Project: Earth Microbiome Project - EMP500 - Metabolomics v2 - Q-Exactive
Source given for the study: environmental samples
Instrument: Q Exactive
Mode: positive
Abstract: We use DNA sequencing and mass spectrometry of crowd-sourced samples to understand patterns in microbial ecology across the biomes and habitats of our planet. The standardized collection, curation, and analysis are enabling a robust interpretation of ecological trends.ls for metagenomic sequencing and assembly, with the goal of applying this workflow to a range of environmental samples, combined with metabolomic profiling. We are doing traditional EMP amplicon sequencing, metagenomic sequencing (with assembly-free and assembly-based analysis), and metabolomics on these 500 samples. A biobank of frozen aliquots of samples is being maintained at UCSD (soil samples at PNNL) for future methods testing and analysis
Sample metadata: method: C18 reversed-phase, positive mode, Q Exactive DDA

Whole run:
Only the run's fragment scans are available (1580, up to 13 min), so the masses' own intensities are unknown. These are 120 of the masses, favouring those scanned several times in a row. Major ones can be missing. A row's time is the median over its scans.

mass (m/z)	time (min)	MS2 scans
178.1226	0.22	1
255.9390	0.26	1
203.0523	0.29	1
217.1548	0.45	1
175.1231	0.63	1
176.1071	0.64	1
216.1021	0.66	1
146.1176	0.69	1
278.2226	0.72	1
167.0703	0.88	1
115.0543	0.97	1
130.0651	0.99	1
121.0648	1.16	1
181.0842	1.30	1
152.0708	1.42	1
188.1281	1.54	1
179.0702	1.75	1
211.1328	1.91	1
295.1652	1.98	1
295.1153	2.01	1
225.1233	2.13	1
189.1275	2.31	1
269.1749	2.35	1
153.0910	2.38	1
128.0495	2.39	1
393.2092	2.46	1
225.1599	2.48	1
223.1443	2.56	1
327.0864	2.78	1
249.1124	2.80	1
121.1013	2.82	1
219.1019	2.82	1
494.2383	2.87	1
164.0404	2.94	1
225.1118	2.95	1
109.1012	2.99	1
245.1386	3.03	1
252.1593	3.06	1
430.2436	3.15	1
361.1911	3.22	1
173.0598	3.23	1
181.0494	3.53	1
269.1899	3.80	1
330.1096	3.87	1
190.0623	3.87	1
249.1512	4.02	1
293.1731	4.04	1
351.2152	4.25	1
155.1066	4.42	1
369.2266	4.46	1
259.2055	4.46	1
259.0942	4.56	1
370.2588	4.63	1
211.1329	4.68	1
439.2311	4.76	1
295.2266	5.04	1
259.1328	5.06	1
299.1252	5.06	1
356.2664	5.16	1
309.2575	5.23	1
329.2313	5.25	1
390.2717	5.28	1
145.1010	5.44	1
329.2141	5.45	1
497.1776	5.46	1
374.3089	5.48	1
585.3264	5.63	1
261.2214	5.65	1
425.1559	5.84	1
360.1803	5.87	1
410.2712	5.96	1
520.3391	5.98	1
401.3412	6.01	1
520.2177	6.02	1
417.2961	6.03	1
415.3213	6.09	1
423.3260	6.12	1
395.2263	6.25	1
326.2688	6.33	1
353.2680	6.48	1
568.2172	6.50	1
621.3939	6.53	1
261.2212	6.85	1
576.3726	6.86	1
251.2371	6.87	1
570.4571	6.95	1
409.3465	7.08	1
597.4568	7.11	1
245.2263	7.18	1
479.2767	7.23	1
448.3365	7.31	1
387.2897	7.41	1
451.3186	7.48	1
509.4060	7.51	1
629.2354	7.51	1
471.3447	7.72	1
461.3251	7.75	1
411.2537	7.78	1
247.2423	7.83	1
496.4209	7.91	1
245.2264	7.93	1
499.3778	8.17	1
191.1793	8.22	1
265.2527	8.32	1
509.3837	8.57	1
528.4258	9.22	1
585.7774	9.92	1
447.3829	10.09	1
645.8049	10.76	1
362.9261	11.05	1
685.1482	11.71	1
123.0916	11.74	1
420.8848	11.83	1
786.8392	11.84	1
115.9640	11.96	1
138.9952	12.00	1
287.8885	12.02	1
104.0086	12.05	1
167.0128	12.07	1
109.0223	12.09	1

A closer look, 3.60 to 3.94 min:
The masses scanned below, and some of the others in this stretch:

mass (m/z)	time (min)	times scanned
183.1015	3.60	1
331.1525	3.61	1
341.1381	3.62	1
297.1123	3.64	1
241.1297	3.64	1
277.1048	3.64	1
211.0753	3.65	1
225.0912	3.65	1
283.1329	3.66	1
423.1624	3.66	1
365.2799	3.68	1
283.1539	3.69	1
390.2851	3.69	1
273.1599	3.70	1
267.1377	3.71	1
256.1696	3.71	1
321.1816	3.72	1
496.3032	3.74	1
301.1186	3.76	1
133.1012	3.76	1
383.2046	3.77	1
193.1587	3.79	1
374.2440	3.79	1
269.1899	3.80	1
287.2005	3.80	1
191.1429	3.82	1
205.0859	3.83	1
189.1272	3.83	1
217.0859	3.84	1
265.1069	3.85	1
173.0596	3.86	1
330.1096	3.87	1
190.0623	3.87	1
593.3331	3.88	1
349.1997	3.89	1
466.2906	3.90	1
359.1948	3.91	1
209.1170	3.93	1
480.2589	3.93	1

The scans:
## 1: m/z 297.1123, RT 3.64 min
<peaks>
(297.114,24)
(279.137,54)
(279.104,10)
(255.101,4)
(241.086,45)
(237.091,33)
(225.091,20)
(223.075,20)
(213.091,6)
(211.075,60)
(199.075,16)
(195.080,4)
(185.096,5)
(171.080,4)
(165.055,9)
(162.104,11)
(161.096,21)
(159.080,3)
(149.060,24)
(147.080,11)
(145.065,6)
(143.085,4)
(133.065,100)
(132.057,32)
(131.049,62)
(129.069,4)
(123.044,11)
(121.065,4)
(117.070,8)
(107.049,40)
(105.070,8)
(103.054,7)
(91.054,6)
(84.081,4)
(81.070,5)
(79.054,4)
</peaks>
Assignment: Assigned product ions: 241.086 C15H13O3+, 211.075 C14H11O2+, 133.065 C9H9O+, 131.049 C9H7O+. The ion is C18H17O4+.

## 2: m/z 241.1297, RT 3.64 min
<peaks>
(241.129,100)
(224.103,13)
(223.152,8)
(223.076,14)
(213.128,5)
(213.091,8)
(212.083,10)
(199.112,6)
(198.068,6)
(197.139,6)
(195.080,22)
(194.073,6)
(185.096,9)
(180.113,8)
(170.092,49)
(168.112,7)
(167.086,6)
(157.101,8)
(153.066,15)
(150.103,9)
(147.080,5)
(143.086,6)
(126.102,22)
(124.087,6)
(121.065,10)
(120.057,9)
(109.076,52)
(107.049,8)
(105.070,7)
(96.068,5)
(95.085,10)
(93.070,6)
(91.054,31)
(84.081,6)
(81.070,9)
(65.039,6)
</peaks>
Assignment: Precursor loses NH3 to 224.103, CO2 to 197.139. Assigned ions: 170.092 C7H12N3O2+, 109.076 C6H9N2+. [M+H]+ of C10H16N4O3; best candidate, uncertain: Anserine, Cn1cncc1CC(NC(=O)CCN)C(=O)O.
Possible structures for C10H16N4O3 [M+H]+ (probability): Anserine, Cn1cncc1CC(NC(=O)CCN)C(=O)O, p=56%; Balenine, Cn1cnc(CC(NC(=O)CCN)C(=O)O)c1, p=9%; something else, p=35%

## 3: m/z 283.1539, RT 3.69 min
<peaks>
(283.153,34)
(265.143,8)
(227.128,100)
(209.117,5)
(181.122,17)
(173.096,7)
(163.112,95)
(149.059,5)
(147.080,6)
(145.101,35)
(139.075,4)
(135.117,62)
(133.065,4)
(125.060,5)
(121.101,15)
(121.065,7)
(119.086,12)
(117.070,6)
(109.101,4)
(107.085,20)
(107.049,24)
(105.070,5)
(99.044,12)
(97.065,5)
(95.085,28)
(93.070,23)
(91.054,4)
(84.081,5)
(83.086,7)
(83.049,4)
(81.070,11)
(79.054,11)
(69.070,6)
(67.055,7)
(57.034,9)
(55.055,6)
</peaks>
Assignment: Assigned product ions: 227.128 C12H19O4+, 163.112 C11H15O+. The ion is C15H23O5+.

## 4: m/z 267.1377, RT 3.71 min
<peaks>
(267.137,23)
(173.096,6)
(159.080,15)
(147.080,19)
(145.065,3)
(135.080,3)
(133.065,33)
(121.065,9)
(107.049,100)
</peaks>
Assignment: The ion is C18H19O2+.

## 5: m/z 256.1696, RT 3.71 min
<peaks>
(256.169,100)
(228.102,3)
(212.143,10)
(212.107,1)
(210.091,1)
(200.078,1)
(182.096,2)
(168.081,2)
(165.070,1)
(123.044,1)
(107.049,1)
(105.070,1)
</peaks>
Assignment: Fragments: 212.143 C15H18N+, 212.107 C14H14NO+, 182.096 C13H12N+, 168.081 C12H10N+. Best ion formula, uncertain: C17H22NO+.

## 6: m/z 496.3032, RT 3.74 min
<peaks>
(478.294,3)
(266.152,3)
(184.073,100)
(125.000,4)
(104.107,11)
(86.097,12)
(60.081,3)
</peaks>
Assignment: Lipid PC 15:0 (C23H46NO8P, [M+H]+); chains and positions are not fixed.

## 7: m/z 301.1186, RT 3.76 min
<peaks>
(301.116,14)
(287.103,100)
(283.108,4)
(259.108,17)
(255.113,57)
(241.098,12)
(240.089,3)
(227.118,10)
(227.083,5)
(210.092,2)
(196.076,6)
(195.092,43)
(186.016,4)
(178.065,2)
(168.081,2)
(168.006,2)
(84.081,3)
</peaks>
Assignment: Fragments: 287.103 C15H15N2O4+, 255.113 C15H15N2O2+, 195.092 C13H11N2+. Likely formula C16H16N2O4 ([M+H]+, ion C16H17N2O4+).
Possible structures for C16H16N2O4 [M+H]+ (probability): COC(=O)c1ccc(NC(Cc2ccccc2)C(=O)O)cn1 (in silico), p=16%; something else, p=84%

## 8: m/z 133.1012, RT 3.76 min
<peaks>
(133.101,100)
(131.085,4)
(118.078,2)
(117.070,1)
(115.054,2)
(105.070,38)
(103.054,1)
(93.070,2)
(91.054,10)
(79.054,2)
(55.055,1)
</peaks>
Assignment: Assigned product ions: 105.070 C8H9+, 93.070 C7H9+, 91.054 C7H7+, 79.054 C6H7+. The ion is C10H13+. Possibly formed in the source.

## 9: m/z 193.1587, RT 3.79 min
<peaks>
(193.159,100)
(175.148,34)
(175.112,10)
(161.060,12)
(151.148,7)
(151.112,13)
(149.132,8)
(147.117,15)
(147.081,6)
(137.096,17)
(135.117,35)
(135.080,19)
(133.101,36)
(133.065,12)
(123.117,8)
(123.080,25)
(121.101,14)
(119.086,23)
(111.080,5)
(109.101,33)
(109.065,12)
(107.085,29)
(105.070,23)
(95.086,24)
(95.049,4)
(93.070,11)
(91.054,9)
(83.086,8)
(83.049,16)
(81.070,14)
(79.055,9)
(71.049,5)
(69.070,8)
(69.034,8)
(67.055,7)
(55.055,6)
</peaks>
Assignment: Assigned product ions: 135.117 C10H15+, 133.101 C10H13+. Likely formula C13H20O ([M+H]+, ion C13H21O+).

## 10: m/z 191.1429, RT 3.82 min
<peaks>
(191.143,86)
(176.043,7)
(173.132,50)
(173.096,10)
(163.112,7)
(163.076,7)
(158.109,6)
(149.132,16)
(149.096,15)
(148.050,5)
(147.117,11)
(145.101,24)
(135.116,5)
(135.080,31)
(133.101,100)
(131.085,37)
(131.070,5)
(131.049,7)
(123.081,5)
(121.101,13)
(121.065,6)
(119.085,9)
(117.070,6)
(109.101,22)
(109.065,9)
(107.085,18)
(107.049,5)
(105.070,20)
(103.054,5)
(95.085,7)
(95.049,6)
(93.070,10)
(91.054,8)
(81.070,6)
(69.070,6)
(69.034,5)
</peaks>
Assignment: The ion is C13H19O+.

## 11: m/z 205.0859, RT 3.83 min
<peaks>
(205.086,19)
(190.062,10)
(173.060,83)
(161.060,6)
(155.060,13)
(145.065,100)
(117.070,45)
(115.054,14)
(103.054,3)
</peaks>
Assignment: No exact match. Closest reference: Sinapyl alcohol, COc1cc(C=CCO)cc(OC)c1O ([M+H-H2O]+ 193.0859), shifted by +12.0000 (+C). Ion formula C12H13O3+.

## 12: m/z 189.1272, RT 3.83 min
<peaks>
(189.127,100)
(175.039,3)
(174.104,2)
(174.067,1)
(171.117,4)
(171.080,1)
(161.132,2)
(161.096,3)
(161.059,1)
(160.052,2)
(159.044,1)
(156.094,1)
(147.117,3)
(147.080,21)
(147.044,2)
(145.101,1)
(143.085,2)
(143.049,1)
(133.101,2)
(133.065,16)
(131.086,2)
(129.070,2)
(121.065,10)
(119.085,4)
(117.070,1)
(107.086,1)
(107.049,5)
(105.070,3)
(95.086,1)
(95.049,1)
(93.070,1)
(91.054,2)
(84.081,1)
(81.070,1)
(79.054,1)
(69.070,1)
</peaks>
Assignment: The ion is C13H17O+.

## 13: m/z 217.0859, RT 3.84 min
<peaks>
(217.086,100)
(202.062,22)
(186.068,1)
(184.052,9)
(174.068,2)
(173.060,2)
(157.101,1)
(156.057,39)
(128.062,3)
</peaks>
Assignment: The ion is C13H13O3+.

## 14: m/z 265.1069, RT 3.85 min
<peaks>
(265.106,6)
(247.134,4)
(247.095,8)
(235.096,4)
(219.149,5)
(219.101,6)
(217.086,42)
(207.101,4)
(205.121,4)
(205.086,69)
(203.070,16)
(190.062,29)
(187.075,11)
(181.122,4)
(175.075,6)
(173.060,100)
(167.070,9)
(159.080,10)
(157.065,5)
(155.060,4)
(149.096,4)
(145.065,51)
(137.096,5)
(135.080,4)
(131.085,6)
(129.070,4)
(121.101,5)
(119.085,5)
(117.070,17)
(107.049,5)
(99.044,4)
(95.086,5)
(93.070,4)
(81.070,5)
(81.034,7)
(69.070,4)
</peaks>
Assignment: Assigned product ions: 217.086 C13H13O3+, 205.086 C12H13O3+, 173.060 C11H9O2+, 145.065 C10H9O+. The ion is C14H17O5+.

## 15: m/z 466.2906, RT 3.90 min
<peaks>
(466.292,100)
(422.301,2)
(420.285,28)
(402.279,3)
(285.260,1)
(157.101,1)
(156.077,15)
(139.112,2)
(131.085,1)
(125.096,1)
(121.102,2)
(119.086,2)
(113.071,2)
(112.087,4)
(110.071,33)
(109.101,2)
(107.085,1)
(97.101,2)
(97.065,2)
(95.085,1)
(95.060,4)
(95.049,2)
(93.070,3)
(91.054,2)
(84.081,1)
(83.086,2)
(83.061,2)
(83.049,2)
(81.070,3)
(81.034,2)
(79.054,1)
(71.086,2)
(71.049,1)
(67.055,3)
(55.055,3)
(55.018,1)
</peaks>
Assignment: Best ion formula, uncertain: C24H40N3O6+.

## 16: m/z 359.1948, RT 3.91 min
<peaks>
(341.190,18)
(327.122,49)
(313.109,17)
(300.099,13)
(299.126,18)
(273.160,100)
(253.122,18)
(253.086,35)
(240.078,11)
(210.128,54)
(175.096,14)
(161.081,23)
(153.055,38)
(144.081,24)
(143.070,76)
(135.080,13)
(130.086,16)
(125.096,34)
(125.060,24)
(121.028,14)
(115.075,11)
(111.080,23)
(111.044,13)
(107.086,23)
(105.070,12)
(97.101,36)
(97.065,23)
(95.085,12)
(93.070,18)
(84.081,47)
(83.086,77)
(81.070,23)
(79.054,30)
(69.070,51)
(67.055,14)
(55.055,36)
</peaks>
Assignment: Low-mass fragments fit 153.055 C8H9O3+, 143.070 C7H11O3+, 84.081 C5H10N+, 83.086 C6H11+, 69.070 C5H9+.

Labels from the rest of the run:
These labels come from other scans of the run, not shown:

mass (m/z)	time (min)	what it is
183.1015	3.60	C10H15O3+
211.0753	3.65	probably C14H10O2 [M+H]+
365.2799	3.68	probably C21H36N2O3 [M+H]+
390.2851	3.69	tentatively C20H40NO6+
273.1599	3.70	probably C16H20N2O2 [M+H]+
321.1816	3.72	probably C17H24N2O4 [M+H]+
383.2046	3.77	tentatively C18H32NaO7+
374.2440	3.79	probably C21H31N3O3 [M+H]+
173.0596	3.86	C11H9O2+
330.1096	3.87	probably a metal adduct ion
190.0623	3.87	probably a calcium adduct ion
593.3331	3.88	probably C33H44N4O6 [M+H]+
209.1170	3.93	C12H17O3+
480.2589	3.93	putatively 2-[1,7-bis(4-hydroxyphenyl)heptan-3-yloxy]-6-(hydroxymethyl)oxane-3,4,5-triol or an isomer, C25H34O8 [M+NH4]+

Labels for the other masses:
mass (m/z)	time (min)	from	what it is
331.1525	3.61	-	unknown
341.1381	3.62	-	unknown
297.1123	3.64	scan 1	C18H17O4+
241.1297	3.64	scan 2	tentatively Anserine, C10H16N4O3 [M+H]+
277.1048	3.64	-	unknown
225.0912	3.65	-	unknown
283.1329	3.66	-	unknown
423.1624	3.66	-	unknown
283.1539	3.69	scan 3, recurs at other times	C15H23O5+ (perhaps background, or a peak's tail)
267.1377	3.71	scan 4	C18H19O2+
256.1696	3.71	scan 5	tentatively C17H22NO+
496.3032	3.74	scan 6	PC 15:0, C23H46NO8P [M+H]+
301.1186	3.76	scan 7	probably C16H16N2O4 [M+H]+
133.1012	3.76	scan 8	C10H13+
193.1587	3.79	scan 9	probably C13H20O [M+H]+
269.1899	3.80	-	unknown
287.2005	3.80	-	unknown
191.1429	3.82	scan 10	C13H19O+
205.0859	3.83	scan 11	C12H13O3+
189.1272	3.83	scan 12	C13H17O+
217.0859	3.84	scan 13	C13H13O3+
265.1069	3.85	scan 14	C14H17O5+
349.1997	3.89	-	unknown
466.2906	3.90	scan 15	tentatively C24H40N3O6+
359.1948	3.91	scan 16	unknown